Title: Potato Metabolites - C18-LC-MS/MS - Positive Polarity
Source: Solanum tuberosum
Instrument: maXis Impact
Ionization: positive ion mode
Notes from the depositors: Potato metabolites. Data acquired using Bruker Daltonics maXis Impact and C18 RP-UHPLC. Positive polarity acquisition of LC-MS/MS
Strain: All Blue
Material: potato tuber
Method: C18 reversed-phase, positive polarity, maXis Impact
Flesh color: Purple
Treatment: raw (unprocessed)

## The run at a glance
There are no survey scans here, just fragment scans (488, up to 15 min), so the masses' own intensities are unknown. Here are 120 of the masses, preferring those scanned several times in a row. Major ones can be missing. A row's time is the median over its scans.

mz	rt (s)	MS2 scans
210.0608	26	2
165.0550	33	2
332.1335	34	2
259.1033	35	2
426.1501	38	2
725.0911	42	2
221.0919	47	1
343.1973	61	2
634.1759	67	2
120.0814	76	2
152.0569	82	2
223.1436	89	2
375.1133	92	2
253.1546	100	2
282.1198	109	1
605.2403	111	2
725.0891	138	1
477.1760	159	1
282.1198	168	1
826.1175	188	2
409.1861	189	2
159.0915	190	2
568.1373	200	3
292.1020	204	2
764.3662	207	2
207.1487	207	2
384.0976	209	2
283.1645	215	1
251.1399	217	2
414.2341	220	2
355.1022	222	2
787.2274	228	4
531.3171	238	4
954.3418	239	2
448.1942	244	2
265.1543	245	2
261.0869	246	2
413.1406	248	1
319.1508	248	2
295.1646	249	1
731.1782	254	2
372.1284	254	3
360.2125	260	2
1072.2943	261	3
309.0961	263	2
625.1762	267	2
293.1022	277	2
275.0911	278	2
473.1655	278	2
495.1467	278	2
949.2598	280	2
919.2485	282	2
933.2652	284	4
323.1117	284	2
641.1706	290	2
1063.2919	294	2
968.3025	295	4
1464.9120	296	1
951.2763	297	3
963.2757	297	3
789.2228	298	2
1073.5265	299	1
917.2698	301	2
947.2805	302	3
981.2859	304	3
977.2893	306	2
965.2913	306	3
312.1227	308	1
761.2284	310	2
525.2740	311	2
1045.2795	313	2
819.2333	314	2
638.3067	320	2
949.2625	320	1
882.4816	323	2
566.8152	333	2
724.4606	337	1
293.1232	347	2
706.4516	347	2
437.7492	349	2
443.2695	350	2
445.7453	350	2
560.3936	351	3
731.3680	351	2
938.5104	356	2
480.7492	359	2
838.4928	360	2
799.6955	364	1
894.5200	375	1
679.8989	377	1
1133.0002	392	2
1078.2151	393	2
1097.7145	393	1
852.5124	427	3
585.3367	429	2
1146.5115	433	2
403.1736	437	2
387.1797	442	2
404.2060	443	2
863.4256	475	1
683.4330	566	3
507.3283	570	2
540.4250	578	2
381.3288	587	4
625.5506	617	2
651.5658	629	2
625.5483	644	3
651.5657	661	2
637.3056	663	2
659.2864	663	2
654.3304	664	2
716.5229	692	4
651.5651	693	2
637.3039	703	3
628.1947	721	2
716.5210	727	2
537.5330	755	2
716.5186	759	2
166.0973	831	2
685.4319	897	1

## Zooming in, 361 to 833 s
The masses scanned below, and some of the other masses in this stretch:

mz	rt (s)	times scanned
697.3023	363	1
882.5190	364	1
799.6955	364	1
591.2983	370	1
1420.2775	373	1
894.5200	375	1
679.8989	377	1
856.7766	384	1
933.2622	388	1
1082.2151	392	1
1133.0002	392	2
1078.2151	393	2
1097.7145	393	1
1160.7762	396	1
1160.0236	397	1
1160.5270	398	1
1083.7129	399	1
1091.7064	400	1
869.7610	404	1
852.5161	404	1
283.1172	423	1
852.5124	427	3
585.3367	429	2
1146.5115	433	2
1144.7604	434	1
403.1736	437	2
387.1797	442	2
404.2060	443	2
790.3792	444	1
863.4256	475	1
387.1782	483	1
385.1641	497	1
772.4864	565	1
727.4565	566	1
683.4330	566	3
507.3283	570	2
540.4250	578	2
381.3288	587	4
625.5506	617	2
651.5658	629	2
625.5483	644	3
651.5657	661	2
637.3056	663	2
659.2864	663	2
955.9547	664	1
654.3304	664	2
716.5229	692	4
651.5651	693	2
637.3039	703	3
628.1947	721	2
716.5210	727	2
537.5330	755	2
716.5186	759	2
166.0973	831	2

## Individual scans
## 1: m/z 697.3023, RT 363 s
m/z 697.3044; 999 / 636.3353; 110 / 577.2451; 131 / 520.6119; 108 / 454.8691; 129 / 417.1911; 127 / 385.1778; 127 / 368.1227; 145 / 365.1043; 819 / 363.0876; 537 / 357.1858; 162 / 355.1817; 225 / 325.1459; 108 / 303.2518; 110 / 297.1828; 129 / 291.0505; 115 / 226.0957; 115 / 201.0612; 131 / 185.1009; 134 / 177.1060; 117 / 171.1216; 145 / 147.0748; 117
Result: Likely formula C32H50O15 ([M+Na]+, ion C32H50NaO15+). Another ion of the same compound would help confirm this. Estimated probability 0.86.

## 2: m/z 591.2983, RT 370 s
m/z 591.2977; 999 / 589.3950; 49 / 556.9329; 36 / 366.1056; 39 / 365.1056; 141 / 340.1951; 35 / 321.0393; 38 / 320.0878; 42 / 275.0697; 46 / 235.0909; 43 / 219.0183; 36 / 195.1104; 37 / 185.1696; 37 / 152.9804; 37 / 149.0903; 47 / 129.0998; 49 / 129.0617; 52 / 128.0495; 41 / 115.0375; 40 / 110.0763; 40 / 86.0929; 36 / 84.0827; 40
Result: Small ions: 128.0495 C9H6N+.

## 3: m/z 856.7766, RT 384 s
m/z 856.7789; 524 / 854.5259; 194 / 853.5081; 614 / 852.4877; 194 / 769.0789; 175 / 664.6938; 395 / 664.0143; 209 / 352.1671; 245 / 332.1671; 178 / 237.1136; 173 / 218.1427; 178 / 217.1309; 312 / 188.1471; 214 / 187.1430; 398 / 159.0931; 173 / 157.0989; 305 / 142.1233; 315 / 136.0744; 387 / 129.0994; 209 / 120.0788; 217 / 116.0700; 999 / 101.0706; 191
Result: Small ions: 142.1233 C8H16NO+, 116.0700 C5H10NO2+, 101.0706 C4H9N2O+.

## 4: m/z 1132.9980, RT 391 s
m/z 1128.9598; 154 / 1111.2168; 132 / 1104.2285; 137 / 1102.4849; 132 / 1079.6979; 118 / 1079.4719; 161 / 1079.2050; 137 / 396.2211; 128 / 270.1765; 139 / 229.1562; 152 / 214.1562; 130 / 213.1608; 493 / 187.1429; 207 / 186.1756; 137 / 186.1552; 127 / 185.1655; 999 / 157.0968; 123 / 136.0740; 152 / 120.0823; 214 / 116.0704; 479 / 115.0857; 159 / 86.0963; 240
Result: Small ions: 116.0704 C5H10NO2+, 115.0857 C5H11N2O+, 86.0963 C5H12N+.

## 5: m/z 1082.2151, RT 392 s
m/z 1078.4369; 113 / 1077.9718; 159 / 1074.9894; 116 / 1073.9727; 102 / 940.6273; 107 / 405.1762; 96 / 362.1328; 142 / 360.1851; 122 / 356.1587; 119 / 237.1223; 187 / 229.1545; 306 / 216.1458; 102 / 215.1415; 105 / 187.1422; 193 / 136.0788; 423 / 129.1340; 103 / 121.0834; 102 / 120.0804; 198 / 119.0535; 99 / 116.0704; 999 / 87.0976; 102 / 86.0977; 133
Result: Small ions: 120.0804 C8H10N+, 116.0704 C5H10NO2+.

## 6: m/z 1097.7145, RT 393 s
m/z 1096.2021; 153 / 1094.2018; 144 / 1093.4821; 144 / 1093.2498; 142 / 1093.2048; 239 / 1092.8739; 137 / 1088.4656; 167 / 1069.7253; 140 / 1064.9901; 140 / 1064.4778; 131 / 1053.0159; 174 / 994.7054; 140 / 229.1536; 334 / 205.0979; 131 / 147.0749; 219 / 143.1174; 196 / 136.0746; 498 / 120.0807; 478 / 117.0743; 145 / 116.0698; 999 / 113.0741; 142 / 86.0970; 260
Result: Small ions: 120.0807 C8H10N+, 116.0698 C5H10NO2+, 86.0970 C5H12N+.

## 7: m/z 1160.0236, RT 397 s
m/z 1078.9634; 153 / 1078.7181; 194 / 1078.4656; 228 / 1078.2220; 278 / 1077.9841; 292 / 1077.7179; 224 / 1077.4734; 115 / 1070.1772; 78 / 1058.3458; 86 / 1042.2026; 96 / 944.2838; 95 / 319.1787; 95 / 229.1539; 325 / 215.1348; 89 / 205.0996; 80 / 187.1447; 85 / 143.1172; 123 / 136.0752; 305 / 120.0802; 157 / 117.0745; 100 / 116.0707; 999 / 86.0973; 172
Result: Small ions: 120.0802 C8H10N+, 116.0707 C5H10NO2+, 86.0973 C5H12N+.

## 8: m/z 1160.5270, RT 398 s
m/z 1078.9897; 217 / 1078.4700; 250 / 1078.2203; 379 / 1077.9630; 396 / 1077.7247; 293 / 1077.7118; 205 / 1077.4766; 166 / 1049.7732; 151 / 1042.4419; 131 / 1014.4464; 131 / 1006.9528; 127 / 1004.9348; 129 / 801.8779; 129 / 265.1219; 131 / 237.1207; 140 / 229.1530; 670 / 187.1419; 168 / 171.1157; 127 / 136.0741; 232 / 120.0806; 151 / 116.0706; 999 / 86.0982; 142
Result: Small ions: 120.0806 C8H10N+, 116.0706 C5H10NO2+.

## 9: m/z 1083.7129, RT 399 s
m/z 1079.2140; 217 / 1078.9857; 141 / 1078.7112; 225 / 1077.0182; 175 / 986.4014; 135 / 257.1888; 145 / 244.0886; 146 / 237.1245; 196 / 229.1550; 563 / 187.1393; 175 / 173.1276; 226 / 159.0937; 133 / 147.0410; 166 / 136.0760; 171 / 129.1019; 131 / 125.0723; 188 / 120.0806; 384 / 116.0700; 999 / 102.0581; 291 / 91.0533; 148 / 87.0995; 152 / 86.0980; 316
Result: Small ions: 136.0760 C8H10NO+, 120.0806 C8H10N+, 116.0700 C5H10NO2+.

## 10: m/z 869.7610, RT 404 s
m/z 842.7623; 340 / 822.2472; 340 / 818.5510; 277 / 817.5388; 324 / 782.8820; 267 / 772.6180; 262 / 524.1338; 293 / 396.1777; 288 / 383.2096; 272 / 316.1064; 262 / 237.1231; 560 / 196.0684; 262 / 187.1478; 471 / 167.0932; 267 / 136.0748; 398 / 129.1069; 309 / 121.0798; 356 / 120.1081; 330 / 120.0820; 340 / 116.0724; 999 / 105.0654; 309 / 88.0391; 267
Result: Small ions: 105.0654 C3H9N2O2+, 88.0391 C3H6NO2+.

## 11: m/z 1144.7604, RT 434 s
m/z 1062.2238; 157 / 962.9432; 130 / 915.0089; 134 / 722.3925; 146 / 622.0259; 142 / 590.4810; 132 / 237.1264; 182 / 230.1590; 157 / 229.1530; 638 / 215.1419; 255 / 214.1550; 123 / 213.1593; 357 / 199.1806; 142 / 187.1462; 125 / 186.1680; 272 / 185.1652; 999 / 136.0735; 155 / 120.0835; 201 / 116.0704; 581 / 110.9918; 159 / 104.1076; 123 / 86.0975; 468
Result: Small ions: 116.0704 C5H10NO2+, 104.1076 C5H14NO+.

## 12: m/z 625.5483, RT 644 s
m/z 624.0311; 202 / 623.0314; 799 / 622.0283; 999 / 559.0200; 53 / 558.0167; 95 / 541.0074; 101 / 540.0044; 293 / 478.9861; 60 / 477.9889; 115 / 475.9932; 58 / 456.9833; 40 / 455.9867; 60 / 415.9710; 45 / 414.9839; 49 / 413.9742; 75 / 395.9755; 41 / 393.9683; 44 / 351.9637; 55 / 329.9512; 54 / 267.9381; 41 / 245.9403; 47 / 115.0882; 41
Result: The ion is C37H73N2O5+. Much of the strong signal is not assigned to this ion.

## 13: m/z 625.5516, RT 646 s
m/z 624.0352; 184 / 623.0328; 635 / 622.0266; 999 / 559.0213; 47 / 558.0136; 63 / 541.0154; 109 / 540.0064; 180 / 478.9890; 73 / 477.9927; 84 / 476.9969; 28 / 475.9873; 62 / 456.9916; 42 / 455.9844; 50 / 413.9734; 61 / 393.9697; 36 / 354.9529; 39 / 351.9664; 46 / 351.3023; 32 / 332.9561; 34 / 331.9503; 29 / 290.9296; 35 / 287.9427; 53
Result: The ion is C37H73N2O5+. Much of the strong signal is not assigned to this ion.

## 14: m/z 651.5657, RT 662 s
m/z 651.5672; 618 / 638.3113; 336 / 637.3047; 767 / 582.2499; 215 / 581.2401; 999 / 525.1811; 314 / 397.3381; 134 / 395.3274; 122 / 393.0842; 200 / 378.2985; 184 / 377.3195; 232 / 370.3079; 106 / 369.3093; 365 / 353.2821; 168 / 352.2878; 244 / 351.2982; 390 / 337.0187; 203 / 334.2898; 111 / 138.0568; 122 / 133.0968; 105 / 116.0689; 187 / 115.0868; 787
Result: Best ion formula, uncertain: C39H75N2O5+. This scan alone may not settle the call.

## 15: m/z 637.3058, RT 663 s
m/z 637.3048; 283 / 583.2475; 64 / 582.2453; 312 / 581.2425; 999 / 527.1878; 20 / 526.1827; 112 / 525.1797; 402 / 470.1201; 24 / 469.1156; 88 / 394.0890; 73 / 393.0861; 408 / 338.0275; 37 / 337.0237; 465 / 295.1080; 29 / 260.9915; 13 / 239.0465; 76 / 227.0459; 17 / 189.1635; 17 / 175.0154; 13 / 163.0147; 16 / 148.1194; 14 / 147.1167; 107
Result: Neutral losses: C4H8 to 581.2425. Peaks explained: 581.2425 C29H43O8P2+, 525.1797 C25H35O8P2+, 393.0861 C15H23O8P2+, 147.1167 C11H15+. Best ion formula, uncertain: C33H51O8P2+. Estimated probability 0.58.
Structure candidates for C33H50O8P2 [M+H]+, most likely first: CC(C)(C)c1ccc(OP2(=O)OCC3(CO2)COP(=O)(Oc2ccc(C(C)(C)C)cc2C(C)(C)C)OC3)c(C(C)(C)C)c1 0.47; none of these 0.53

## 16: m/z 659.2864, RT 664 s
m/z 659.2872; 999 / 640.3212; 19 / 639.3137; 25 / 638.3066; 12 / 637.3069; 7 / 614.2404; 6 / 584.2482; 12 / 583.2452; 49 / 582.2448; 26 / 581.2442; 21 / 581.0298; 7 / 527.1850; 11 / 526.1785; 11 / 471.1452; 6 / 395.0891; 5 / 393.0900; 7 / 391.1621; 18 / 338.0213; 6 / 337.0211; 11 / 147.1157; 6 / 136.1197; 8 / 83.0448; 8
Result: Best ion formula, uncertain: C33H50NaO8P2+.

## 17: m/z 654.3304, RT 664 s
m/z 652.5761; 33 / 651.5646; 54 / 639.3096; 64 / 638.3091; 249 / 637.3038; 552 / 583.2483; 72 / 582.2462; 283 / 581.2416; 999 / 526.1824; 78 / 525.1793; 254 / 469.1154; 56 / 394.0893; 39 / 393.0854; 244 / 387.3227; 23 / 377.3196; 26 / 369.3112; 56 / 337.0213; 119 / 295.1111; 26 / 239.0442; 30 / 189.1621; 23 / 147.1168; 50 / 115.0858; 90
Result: Neutral losses: NH3 to 637.3038. Best ion formula, uncertain: C33H54NO8P2+. This spectrum alone may not be enough to confirm it. Estimated probability 0.57.
Structure candidates for C33H50O8P2 [M+NH4]+, most likely first: CC(C)(C)c1ccc(OP2(=O)OCC3(CO2)COP(=O)(Oc2ccc(C(C)(C)C)cc2C(C)(C)C)OC3)c(C(C)(C)C)c1 0.30; none of these 0.70

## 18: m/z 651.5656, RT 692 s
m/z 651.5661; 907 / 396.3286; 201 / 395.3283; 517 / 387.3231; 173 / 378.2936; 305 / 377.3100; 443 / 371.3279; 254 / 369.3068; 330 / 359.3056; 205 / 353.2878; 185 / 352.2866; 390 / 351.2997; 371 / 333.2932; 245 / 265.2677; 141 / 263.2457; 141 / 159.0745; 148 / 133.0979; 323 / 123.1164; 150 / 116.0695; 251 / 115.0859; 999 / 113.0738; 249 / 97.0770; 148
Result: Small ions: 123.1164 C9H15+, 116.0695 C5H10NO2+, 115.0859 C5H11N2O+, 97.0770 C5H9N2+.

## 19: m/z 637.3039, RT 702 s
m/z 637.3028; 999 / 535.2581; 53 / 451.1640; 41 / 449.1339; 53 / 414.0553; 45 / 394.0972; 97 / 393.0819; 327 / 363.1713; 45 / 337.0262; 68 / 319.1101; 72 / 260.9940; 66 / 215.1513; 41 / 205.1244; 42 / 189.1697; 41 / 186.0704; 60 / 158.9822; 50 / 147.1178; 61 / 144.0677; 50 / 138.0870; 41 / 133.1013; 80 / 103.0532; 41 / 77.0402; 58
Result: Small ions: 147.1178 C11H15+, 133.1013 C10H13+.

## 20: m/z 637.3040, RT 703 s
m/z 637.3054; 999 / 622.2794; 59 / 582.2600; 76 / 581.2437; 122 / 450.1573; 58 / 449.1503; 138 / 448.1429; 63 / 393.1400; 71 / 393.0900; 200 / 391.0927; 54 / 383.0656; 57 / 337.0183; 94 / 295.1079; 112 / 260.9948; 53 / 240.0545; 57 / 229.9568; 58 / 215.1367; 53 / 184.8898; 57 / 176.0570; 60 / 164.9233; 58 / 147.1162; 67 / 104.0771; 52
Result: Neutral losses: C4H8 to 581.2437. Small ions: 147.1162 C11H15+.

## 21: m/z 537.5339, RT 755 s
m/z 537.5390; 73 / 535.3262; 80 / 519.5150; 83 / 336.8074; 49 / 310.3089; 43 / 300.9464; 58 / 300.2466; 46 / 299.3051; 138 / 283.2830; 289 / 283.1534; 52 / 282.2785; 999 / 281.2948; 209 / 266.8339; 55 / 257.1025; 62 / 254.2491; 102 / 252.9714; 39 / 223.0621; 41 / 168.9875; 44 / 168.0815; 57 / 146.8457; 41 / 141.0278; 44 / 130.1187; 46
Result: Likely formula C34H68N2O2 ([M+H]+, ion C34H69N2O2+). This scan alone may not settle the call. Estimated probability 0.72.
Structure candidates for C34H68N2O2 [M+H]+, most likely first: N-[2-(hexadecanoylamino)ethyl]hexadecanamide, CCCCCCCCCCCCCCCC(=O)NCCNC(=O)CCCCCCCCCCCCCCC 0.28; 2-hexyl-N-[2-(2-hexyldecanoylamino)ethyl]decanamide, CCCCCCCCC(CCCCCC)C(=O)NCCNC(=O)C(CCCCCC)CCCCCCCC 0.04; none of these 0.68

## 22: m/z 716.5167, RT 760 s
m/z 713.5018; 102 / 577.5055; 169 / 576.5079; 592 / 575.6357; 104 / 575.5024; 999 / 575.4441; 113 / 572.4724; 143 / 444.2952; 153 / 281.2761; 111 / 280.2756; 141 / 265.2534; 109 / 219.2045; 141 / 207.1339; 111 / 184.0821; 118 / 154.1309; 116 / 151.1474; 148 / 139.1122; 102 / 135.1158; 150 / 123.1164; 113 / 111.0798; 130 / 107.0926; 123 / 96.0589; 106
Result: Likely the lipid PE 34:2 (C39H74NO8P, [M+H]+). Estimated probability 0.74.

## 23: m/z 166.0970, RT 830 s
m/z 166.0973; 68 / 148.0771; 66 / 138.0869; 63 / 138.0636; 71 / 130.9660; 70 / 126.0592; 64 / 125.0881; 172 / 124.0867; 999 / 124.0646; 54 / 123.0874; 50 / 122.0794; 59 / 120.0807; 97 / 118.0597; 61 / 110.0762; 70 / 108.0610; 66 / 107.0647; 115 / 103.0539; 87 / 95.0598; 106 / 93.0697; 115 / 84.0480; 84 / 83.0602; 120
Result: Neutral losses: C2H2O to 124.0867. Best ion formula, uncertain: C8H12N3O+. Estimated probability 0.65.

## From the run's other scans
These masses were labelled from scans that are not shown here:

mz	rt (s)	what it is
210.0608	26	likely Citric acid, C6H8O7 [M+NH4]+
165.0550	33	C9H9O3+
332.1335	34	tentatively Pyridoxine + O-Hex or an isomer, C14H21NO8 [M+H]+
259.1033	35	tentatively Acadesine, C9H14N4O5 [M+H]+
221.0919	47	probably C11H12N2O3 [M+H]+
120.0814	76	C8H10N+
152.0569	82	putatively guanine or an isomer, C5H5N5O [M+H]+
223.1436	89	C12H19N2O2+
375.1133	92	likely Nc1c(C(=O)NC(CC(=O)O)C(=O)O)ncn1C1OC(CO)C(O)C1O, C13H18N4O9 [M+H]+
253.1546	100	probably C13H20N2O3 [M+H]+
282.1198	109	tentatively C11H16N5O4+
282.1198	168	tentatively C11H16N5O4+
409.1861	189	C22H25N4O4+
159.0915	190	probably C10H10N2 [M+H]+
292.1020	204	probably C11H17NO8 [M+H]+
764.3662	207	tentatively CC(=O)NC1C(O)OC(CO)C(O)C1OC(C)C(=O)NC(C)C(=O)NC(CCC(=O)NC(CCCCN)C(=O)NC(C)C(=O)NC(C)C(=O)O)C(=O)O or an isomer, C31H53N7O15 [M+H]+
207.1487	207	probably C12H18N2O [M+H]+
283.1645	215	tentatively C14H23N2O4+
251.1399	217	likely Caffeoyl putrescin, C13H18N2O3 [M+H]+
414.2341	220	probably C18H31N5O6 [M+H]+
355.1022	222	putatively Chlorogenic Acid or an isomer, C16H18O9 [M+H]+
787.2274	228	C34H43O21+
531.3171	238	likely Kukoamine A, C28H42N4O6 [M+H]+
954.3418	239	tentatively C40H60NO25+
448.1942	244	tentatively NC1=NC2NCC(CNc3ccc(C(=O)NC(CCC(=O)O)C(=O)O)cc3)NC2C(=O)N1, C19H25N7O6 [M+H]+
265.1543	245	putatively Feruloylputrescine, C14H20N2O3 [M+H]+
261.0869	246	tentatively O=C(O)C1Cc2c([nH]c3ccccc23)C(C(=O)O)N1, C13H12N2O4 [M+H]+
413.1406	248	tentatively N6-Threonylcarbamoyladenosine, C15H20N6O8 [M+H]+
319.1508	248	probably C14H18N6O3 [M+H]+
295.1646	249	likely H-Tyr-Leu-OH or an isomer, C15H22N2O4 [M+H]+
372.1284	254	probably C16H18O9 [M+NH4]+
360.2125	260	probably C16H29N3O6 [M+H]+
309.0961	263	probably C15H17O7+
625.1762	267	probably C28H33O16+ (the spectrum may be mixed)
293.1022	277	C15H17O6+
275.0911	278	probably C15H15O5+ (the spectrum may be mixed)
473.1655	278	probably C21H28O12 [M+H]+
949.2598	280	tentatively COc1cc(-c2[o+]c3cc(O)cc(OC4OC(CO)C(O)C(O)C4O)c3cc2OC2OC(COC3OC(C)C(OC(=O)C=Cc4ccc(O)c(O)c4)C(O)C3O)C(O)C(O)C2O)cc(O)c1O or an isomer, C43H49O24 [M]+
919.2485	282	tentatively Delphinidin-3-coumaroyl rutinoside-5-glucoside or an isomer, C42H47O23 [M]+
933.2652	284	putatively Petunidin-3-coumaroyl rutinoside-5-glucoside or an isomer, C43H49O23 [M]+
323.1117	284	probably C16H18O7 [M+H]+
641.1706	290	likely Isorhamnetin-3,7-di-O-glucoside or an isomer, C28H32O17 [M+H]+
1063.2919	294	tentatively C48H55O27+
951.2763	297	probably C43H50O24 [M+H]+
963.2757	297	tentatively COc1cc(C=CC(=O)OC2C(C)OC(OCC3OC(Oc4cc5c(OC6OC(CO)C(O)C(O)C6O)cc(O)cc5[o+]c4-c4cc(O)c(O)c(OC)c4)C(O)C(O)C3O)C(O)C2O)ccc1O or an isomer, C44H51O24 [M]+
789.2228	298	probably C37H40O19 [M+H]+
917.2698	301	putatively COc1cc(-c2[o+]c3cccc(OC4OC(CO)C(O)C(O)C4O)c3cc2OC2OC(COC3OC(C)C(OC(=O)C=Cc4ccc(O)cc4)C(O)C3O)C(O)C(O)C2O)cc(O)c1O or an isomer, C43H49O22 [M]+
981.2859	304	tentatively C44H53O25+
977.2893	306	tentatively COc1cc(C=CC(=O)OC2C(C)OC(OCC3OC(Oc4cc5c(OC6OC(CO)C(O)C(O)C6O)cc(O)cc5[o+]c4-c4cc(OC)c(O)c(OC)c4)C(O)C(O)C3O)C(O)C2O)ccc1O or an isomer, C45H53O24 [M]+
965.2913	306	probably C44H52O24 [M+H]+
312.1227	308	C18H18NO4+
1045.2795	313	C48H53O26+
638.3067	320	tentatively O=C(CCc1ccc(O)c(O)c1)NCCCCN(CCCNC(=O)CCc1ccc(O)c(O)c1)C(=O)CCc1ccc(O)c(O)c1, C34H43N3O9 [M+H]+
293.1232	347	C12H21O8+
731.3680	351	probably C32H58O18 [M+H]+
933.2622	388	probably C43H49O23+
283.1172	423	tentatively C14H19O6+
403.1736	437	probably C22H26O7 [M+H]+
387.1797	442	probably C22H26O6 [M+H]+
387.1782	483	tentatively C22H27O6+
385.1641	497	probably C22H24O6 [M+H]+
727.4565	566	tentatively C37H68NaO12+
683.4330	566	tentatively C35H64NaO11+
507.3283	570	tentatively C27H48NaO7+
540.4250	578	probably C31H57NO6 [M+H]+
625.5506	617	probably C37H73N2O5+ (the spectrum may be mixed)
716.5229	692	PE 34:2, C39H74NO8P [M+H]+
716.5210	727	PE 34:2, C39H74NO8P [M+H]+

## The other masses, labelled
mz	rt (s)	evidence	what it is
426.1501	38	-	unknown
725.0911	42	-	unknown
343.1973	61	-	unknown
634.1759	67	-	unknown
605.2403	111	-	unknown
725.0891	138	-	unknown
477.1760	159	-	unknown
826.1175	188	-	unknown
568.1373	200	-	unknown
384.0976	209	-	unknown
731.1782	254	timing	probably [2M+Na]+ of the molecule that gives 372.1284 (C16H18O9)
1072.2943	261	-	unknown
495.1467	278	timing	probably [M+Na]+ of the molecule that gives 473.1655 (C21H28O12)
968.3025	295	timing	probably [M+NH4]+ of the molecule that gives 951.2763 (C43H50O24)
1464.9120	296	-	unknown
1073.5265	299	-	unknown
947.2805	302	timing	probably [M+H-H2O]+ of the molecule that gives 965.2913 (C44H52O24)
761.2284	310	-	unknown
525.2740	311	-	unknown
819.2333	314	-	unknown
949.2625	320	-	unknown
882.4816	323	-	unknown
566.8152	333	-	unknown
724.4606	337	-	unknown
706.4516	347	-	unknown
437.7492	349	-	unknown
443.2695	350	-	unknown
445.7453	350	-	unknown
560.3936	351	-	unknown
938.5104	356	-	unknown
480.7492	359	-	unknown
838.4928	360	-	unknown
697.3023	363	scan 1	probably C32H50O15 [M+Na]+
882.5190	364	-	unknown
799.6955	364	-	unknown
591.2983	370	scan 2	unknown
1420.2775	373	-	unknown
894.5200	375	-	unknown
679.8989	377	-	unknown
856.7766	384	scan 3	unknown
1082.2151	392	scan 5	unknown
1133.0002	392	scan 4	unknown
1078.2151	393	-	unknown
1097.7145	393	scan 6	unknown
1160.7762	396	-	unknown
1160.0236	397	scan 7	unknown
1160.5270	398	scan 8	unknown
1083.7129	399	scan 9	unknown
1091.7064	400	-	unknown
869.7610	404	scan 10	unknown
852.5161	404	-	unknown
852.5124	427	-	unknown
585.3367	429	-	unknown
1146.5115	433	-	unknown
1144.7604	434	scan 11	unknown
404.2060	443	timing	probably [M+NH4]+ of the molecule that gives 387.1797 (C22H26O6)
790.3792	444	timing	probably [2M+NH4]+ of the molecule that gives 387.1797 (C22H26O6)
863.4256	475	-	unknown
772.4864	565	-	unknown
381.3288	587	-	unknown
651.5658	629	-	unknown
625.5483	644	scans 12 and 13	probably C37H73N2O5+ (the spectrum may be mixed)
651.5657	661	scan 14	tentatively C39H75N2O5+
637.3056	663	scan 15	tentatively C33H51O8P2+
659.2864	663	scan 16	tentatively C33H50NaO8P2+
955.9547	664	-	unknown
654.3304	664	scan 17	tentatively C33H54NO8P2+
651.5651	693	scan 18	unknown
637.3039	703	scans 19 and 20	unknown
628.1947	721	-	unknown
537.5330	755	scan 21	probably C34H68N2O2 [M+H]+
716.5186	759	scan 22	likely PE 34:2, C39H74NO8P [M+H]+
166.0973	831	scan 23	tentatively C8H12N3O+
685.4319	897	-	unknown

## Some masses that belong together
- At 254 s, 2 masses probably come from one molecule, C16H18O9: 372.1284 [M+NH4]+ and 731.1782 [2M+Na]+.
- At 278 s, 2 masses probably come from one molecule, C21H28O12: 473.1655 [M+H]+ and 495.1467 [M+Na]+.
- At 297 s, 2 masses probably come from one molecule, C43H50O24: 951.2763 [M+H]+ and 968.3025 [M+NH4]+.
- At 306 s, 2 masses probably come from one molecule, C44H52O24: 965.2913 [M+H]+ and 947.2805 [M+H-H2O]+.
- At 442 s, 3 masses probably come from one molecule, C22H26O6: 387.1797 [M+H]+, 404.2060 [M+NH4]+ and 790.3792 [2M+NH4]+.